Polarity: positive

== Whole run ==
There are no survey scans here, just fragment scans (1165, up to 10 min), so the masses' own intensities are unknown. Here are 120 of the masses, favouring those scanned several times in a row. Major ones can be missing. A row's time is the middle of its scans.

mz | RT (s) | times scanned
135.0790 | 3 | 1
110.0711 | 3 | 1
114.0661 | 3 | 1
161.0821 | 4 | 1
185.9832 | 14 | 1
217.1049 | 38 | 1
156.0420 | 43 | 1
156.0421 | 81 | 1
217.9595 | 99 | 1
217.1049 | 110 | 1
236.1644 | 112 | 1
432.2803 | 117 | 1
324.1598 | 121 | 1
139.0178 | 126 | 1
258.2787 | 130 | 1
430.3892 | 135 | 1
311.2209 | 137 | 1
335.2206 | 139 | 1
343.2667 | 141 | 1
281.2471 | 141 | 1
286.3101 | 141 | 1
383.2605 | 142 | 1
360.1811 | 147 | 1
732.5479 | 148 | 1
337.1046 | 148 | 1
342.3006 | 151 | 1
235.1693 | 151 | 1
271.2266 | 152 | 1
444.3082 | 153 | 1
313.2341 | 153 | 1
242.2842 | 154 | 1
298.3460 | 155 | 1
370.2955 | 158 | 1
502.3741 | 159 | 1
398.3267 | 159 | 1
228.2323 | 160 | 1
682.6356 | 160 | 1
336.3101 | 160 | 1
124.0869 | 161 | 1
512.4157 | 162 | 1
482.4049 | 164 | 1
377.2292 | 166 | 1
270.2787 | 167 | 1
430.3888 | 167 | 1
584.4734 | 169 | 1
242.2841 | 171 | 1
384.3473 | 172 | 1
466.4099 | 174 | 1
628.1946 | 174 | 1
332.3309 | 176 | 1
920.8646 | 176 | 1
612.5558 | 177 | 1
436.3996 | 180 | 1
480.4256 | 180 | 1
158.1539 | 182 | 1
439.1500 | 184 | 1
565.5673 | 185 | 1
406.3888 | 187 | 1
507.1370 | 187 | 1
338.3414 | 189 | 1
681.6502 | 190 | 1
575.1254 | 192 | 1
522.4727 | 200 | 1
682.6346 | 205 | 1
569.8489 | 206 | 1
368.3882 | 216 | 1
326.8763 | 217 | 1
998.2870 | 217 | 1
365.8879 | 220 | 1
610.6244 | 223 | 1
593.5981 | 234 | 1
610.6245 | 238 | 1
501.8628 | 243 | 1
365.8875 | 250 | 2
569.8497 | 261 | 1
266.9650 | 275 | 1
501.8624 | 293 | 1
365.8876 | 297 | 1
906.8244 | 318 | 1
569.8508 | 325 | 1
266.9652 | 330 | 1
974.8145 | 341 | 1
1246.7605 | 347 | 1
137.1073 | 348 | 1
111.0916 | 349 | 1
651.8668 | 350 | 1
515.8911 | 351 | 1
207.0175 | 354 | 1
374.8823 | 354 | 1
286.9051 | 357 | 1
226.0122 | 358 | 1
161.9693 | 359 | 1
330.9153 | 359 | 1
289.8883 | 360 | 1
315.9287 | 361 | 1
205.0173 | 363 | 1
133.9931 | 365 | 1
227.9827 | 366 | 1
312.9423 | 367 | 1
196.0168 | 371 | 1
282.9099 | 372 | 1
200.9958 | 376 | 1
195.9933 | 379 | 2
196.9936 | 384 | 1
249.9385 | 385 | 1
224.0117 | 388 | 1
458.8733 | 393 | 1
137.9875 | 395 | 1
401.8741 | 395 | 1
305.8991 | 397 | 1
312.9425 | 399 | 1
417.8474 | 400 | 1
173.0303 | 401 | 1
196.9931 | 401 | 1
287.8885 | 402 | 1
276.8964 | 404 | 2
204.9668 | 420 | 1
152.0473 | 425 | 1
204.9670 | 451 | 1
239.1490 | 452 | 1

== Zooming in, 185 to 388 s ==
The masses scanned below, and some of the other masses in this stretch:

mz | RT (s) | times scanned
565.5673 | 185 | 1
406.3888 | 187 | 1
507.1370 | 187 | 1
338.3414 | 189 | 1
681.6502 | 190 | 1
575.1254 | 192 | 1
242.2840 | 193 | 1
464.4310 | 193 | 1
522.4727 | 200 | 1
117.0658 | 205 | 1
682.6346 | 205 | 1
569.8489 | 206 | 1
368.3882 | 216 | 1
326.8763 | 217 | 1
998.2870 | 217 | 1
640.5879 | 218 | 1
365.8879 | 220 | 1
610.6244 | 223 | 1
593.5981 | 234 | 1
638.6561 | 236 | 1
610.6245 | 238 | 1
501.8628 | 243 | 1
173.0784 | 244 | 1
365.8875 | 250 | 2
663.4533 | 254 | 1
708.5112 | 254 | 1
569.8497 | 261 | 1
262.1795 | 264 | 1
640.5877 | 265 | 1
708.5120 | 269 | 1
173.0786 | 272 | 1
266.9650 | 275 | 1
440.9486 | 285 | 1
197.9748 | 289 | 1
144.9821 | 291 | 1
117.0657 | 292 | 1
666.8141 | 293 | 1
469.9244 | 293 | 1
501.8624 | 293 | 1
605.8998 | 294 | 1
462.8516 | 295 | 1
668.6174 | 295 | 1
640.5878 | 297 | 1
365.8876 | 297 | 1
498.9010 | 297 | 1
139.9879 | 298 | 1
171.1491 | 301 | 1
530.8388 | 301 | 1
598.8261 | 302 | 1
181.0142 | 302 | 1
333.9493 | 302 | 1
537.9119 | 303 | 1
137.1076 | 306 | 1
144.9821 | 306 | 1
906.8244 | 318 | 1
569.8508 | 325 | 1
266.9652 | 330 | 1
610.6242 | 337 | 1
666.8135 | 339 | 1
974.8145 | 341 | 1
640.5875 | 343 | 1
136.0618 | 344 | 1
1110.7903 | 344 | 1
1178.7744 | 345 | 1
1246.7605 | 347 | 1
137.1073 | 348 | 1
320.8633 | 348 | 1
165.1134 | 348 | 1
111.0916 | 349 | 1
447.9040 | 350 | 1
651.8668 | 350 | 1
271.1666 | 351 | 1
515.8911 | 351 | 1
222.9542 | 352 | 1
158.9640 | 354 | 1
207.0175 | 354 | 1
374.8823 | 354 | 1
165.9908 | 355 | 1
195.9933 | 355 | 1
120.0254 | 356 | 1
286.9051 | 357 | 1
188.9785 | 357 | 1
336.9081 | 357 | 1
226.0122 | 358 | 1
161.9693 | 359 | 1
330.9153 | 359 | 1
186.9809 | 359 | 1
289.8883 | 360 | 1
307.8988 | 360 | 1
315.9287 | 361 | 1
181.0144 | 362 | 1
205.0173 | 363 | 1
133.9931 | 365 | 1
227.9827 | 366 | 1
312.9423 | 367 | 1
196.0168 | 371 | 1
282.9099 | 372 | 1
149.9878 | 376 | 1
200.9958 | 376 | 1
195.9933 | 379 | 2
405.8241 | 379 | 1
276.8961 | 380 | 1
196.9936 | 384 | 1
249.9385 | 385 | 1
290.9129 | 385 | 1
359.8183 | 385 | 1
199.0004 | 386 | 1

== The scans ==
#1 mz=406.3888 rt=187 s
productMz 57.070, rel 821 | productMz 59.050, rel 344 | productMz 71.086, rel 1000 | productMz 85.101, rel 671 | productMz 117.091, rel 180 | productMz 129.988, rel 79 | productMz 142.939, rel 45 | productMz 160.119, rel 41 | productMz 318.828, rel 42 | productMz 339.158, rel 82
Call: C23H52NO4+; most likely C23H48O4 as [M+NH4]+. No structure assigned.
Peak assignments:
  57.070 C4H9+
  59.050 C3H7O+
  71.086 C5H11+
  85.101 C6H13+
  117.091 C6H13O2+
Candidates for C23H48O4 [M+NH4]+, with the chance of each:
  0.48 CCCCCCCCCCCCCCOCC(C)OCC(C)OCC(C)O
  0.04 2-[2-(2-tetradecoxypropoxy)propoxy]propan-1-ol, CCCCCCCCCCCCCCOC(C)COC(C)COC(C)CO
  0.48 other

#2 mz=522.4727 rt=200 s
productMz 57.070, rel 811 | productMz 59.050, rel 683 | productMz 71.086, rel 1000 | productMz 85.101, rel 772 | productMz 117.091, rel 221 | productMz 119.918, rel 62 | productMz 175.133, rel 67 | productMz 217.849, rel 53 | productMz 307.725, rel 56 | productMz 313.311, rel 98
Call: C29H64NO6+; most likely C29H60O6 as [M+NH4]+. No structure assigned.
Peak assignments:
  57.070 C4H9+
  59.050 C3H7O+
  71.086 C5H11+
  85.101 C6H13+
  117.091 C6H13O2+
  175.133 C9H19O3+
Candidates for C29H60O6 [M+NH4]+, with the chance of each:
  0.15 CCCCCCCCCCCCCCOCC(C)OCC(C)OCC(C)OCC(C)OCC(C)O (in silico)
  0.85 other

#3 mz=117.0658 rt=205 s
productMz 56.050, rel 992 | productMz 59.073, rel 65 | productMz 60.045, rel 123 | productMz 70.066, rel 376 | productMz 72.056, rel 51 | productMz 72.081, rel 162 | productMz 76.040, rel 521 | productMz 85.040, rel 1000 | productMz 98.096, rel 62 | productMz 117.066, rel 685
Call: The ion is C4H9N2O2+.
Peak assignments:
  56.050 C3H6N+ (CH3NO2 lost)
  60.045 C2H6NO+ (C2H3NO lost)
  76.040 C2H6NO2+ (C2H3N lost)
  85.040 C3H5N2O+ (CH4O lost)
  117.066 precursor

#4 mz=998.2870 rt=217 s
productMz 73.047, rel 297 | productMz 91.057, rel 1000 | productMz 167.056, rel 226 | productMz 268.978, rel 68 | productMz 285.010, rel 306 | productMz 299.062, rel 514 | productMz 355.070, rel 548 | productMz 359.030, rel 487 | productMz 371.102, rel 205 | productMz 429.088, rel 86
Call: Likely siloxane background ion.

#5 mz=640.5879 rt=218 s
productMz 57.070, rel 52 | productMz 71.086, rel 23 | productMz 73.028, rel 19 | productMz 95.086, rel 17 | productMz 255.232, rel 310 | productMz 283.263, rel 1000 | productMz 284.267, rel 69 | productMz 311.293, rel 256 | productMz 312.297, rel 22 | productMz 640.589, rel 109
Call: Tentative composition C39H78NO5+.
Peak assignments:
  57.070 C4H9+
  255.232 C16H31O2+
  283.263 C18H35O2+
  640.589 precursor

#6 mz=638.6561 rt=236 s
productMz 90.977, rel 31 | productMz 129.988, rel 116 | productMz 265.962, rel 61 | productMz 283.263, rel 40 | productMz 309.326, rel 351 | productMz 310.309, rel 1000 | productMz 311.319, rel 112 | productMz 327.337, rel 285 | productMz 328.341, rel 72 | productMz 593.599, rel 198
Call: Mass differences fit C2H7N to 593.599. Candidate ion formulas, none certain: C40H84N3O2+ 0.41. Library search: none.

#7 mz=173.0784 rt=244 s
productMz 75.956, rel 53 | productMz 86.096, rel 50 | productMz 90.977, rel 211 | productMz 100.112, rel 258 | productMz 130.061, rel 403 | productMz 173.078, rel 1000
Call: No formula scored well. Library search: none.

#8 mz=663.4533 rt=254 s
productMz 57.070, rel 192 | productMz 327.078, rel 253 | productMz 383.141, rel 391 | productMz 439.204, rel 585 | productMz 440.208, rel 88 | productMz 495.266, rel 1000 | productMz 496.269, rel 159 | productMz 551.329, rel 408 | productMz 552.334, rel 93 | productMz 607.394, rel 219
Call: Neutral formula C42H63O4P ([M+H]+); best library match Tris(2,4-di-tert-butylphenyl)phosphate, SMILES c1cc(OP(=O)(Oc2ccc(C(C)(C)C)cc2C(C)(C)C)Oc2ccc(C(C)(C)C)cc2C(C)(C)C)c(C(C)(C)C)cc1C(C)(C)C.
Peak assignments:
  327.078 C18H16O4P+
  383.141 C22H24O4P+
  439.204 C26H32O4P+
  495.266 C30H40O4P+
  551.329 C34H48O4P+
  607.394 C38H56O4P+ (C4H8 lost)

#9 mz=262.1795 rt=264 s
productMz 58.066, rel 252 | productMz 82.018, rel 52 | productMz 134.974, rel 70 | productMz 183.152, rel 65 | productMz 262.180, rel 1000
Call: Tentative composition C16H24NO2+.
Peak assignments:
  58.066 C3H8N+
  262.180 precursor

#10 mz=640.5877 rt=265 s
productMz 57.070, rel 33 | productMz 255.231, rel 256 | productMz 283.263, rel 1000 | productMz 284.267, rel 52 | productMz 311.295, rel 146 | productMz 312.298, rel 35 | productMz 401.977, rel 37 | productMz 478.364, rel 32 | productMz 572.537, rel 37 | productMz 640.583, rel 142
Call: Tentative composition C39H78NO5+.
Peak assignments:
  255.231 C16H31O2+
  283.263 C18H35O2+
  311.295 C20H39O2+
  640.583 precursor

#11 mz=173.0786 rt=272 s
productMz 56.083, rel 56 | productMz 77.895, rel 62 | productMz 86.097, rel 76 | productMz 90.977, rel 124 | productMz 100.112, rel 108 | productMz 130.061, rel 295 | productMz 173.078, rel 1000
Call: No formula scored well. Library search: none.

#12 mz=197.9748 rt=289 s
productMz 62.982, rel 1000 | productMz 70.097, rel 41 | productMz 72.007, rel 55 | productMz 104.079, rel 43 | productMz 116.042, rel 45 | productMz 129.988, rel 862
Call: Likely inorganic or metal-containing ion. This scan alone may not settle the call.

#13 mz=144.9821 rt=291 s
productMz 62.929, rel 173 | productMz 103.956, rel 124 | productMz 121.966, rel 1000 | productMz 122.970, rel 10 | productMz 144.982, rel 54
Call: Likely inorganic or metal-containing ion.

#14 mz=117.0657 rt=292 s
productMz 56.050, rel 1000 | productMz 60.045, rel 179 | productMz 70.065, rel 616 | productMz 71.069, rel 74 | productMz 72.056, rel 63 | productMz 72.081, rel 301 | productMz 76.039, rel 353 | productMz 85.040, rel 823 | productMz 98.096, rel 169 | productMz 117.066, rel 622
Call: The ion is C4H9N2O2+.
Peak assignments:
  56.050 C3H6N+ (CH3NO2 lost)
  60.045 C2H6NO+ (C2H3NO lost)
  76.039 C2H6NO2+ (C2H3N lost)
  85.040 C3H5N2O+ (CH4O lost)
  117.066 precursor

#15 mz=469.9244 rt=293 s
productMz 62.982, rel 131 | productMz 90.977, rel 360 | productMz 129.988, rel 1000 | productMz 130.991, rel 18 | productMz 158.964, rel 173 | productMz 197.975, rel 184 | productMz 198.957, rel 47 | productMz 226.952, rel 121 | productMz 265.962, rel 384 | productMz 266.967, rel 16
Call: Likely inorganic or metal-containing ion.

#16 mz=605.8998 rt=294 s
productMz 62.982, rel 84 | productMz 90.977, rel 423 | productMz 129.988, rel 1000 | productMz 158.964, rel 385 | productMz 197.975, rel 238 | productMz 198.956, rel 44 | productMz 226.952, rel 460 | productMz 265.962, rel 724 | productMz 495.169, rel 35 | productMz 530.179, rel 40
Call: Likely inorganic or metal-containing ion.

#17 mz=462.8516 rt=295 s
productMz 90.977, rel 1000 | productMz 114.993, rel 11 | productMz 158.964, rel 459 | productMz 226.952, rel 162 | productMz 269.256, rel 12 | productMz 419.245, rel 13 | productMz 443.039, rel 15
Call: Probably not a sample metabolite as such: salt cluster ion, C4H8O10Cl2Na6K+.

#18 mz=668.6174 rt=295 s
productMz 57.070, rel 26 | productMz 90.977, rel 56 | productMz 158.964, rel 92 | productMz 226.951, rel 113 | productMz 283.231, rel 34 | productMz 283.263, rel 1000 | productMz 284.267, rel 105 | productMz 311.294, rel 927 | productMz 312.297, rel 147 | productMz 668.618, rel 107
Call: Tentative composition C41H82NO5+.
Peak assignments:
  283.263 C18H35O2+
  311.294 C20H39O2+
  668.618 precursor

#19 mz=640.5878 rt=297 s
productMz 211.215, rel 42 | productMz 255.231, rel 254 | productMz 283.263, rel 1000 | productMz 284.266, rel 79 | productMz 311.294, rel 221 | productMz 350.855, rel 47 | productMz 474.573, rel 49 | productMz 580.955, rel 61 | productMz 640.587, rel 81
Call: Tentative composition C39H78NO5+.
Peak assignments:
  255.231 C16H31O2+
  283.263 C18H35O2+
  311.294 C20H39O2+
  640.587 precursor

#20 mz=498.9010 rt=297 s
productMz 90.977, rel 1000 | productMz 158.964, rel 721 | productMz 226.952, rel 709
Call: Likely salt cluster ion.

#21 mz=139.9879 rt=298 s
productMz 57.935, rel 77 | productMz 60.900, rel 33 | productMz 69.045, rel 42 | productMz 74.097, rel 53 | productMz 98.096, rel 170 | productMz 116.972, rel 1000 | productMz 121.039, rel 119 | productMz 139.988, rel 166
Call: Likely inorganic or metal-containing ion.

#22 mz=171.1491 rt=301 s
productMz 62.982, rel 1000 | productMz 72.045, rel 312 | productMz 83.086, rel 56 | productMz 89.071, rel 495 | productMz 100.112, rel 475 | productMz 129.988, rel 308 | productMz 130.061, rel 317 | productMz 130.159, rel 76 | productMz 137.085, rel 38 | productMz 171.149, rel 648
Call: C9H19N2O+; most likely C9H18N2O as [M+H]+. No structure assigned.

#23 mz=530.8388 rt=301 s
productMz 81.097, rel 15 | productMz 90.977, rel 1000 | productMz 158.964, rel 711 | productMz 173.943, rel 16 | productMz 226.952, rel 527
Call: Probably not a sample metabolite as such: salt cluster ion, C5H9O12Cl2Na7K+.

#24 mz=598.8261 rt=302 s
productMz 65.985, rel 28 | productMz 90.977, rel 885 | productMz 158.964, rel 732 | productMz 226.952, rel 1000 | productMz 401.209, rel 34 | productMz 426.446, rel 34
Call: Likely inorganic or metal-containing ion.

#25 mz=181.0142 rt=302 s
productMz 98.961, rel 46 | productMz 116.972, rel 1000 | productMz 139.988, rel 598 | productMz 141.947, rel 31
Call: Likely inorganic or metal-containing ion.

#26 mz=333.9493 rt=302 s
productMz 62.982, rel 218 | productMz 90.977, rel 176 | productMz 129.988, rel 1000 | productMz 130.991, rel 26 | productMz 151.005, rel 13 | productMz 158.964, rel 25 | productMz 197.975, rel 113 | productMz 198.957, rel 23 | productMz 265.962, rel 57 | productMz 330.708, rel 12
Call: Likely inorganic or metal-containing ion.

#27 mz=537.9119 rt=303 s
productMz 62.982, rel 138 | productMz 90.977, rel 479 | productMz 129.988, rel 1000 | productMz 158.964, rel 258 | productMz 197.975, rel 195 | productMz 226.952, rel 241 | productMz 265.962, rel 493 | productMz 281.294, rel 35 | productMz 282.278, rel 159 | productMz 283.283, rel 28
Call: Likely inorganic or metal-containing ion.

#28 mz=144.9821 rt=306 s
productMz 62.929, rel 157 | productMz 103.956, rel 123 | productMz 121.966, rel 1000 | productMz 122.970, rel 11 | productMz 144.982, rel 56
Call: Likely inorganic or metal-containing ion.

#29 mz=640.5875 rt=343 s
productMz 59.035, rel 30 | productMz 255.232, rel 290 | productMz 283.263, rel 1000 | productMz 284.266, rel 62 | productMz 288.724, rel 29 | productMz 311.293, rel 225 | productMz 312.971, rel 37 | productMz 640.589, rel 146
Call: Tentative composition C39H78NO5+.
Peak assignments:
  255.232 C16H31O2+
  283.263 C18H35O2+
  640.589 precursor

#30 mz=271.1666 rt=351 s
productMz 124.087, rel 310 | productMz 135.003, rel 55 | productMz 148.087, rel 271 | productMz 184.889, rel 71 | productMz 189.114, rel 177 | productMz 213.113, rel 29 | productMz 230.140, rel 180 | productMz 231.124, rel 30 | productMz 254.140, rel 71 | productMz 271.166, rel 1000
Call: Tentative composition C14H19N6+.
Peak assignments:
  124.087 C6H10N3+
  148.087 C8H10N3+
  189.114 C10H13N4+ (C4H6N2 lost)
  213.113 C12H13N4+ (C2H6N2 lost)
  230.140 C12H16N5+ (C2H3N lost)
  254.140 C14H16N5+ (NH3 lost)
  271.166 precursor

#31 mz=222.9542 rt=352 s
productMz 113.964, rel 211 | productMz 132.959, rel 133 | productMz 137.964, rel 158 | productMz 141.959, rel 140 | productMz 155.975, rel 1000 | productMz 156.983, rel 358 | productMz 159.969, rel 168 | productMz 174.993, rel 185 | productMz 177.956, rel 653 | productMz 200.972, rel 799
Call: Likely inorganic or metal-containing ion.

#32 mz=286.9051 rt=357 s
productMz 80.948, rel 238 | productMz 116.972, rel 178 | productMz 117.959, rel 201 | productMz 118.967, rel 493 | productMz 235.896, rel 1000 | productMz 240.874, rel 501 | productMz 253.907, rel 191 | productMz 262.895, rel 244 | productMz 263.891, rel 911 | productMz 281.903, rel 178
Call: Likely inorganic or metal-containing ion.

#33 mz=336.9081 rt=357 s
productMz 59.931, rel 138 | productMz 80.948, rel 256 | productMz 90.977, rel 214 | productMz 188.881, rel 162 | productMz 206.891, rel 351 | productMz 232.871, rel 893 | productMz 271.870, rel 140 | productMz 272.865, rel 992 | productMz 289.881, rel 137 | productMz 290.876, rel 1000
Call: Likely inorganic or metal-containing ion.

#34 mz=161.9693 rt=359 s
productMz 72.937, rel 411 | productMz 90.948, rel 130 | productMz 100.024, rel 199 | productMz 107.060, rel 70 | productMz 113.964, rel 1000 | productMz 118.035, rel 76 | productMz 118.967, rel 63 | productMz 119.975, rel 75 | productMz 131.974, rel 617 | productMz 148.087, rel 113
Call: Likely inorganic or metal-containing ion.

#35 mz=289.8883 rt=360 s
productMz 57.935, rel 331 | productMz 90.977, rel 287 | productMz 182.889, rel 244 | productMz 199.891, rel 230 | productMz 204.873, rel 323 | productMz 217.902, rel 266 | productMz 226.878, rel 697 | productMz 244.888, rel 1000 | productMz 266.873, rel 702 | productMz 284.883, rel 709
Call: Likely inorganic or metal-containing ion.

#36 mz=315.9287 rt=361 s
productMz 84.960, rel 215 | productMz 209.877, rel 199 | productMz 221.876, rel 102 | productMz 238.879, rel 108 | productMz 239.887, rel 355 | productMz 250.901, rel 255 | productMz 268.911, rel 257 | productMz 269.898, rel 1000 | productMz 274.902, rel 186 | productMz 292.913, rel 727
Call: Likely inorganic or metal-containing ion.

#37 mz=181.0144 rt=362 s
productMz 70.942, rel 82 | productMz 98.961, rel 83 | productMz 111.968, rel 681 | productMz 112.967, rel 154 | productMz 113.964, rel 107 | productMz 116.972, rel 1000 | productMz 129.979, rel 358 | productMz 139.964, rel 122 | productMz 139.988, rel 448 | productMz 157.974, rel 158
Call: Likely inorganic or metal-containing ion.

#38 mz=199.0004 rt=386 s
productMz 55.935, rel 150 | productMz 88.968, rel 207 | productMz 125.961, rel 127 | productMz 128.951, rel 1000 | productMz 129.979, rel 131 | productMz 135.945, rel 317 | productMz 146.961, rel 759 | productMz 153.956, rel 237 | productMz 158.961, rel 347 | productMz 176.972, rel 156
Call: Likely inorganic or metal-containing ion.

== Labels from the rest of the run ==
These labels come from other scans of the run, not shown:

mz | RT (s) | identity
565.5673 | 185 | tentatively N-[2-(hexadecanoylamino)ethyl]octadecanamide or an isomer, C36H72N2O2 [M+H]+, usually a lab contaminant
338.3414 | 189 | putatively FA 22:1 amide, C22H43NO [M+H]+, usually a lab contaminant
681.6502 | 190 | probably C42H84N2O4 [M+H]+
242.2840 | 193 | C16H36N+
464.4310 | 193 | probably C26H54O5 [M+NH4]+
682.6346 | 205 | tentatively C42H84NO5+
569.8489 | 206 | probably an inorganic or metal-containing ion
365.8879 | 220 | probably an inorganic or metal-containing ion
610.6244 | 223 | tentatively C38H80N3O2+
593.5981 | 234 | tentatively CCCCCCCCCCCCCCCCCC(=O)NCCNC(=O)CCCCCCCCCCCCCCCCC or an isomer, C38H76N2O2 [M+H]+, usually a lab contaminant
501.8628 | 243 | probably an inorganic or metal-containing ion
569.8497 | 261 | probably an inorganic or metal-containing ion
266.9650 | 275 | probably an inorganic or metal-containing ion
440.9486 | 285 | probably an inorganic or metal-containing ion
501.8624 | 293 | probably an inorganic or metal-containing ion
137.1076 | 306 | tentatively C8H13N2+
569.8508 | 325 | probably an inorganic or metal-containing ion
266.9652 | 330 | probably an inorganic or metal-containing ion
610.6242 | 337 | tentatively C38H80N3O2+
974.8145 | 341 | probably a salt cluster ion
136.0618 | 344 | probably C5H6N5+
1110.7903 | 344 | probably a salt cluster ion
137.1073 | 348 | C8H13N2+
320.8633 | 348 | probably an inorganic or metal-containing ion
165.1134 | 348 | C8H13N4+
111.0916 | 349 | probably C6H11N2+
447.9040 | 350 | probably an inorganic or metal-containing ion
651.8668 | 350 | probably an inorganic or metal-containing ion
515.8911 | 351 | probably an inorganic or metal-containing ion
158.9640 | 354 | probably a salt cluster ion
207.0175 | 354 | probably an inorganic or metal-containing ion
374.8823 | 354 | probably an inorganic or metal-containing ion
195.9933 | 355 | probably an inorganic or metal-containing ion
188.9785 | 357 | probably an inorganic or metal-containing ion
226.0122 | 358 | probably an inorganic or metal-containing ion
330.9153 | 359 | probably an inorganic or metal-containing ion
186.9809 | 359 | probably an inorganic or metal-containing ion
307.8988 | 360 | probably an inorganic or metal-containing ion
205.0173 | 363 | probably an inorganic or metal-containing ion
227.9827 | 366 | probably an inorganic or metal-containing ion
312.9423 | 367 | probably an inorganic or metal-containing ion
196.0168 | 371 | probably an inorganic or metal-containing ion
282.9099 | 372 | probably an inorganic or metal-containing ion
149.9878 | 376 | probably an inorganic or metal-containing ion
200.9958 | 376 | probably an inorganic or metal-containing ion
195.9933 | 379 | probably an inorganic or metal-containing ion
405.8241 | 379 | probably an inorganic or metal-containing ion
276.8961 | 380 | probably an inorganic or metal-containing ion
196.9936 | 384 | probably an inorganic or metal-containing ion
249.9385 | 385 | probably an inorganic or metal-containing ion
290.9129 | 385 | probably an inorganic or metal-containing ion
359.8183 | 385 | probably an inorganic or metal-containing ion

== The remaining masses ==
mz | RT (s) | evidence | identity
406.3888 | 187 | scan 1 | probably C23H48O4 [M+NH4]+
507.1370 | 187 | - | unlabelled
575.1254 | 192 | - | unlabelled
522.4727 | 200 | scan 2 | probably C29H60O6 [M+NH4]+
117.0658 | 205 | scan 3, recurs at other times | C4H9N2O2+ (perhaps background, or a peak's tail)
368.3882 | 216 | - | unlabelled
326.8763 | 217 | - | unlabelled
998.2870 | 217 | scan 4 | probably a siloxane background ion
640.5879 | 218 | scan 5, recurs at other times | tentatively C39H78NO5+ (perhaps background, or a peak's tail)
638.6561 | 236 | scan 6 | unlabelled
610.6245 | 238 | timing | probably [M+NH4]+ of the molecule that gives 593.5981 (C38H76N2O2), usually a lab contaminant
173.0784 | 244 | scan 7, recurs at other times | unlabelled (perhaps background, or a peak's tail)
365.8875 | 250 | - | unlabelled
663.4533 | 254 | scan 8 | putatively Tris(2,4-di-tert-butylphenyl)phosphate, C42H63O4P [M+H]+, usually a lab contaminant
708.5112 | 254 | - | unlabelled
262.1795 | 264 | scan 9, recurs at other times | tentatively C16H24NO2+ (perhaps background, or a peak's tail)
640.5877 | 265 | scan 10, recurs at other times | tentatively C39H78NO5+ (perhaps background, or a peak's tail)
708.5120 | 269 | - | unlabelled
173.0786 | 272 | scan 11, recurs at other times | unlabelled (perhaps background, or a peak's tail)
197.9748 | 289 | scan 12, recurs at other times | probably an inorganic or metal-containing ion (perhaps background, or a peak's tail)
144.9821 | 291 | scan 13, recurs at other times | probably an inorganic or metal-containing ion (perhaps background, or a peak's tail)
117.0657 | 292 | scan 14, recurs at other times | C4H9N2O2+ (perhaps background, or a peak's tail)
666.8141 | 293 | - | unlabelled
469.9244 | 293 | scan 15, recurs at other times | probably an inorganic or metal-containing ion (perhaps background, or a peak's tail)
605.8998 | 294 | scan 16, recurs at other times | probably an inorganic or metal-containing ion (perhaps background, or a peak's tail)
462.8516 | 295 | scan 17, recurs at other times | probably a salt cluster ion (perhaps background, or a peak's tail)
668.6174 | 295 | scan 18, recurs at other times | tentatively C41H82NO5+ (perhaps background, or a peak's tail)
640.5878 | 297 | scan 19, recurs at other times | tentatively C39H78NO5+ (perhaps background, or a peak's tail)
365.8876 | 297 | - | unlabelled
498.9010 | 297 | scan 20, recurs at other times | probably a salt cluster ion (perhaps background, or a peak's tail)
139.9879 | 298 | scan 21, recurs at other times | probably an inorganic or metal-containing ion (perhaps background, or a peak's tail)
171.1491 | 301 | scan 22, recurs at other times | probably C9H18N2O [M+H]+ (perhaps background, or a peak's tail)
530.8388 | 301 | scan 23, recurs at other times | probably a salt cluster ion (perhaps background, or a peak's tail)
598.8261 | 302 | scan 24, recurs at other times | probably an inorganic or metal-containing ion (perhaps background, or a peak's tail)
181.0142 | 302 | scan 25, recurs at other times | probably an inorganic or metal-containing ion (perhaps background, or a peak's tail)
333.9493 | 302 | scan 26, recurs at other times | probably an inorganic or metal-containing ion (perhaps background, or a peak's tail)
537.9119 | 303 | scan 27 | probably an inorganic or metal-containing ion
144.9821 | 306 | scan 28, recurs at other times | probably an inorganic or metal-containing ion (perhaps background, or a peak's tail)
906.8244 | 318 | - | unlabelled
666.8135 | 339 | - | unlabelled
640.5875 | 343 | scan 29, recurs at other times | tentatively C39H78NO5+ (perhaps background, or a peak's tail)
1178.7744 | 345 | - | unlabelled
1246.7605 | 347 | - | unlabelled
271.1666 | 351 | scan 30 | tentatively C14H19N6+
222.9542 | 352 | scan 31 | probably an inorganic or metal-containing ion
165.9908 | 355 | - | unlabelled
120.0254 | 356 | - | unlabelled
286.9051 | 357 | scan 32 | probably an inorganic or metal-containing ion
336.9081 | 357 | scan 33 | probably an inorganic or metal-containing ion
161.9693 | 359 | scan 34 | probably an inorganic or metal-containing ion
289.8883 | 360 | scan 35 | probably an inorganic or metal-containing ion
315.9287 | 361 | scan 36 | probably an inorganic or metal-containing ion
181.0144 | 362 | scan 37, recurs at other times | probably an inorganic or metal-containing ion (perhaps background, or a peak's tail)
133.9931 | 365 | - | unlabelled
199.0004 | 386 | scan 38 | probably an inorganic or metal-containing ion

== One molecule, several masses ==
- At 234 s, 2 masses probably come from one molecule, tentatively CCCCCCCCCCCCCCCCCC(=O)NCCNC(=O)CCCCCCCCCCCCCCCCC or an isomer (C38H76N2O2), usually a lab contaminant: 593.5981 [M+H]+ and 610.6245 [M+NH4]+.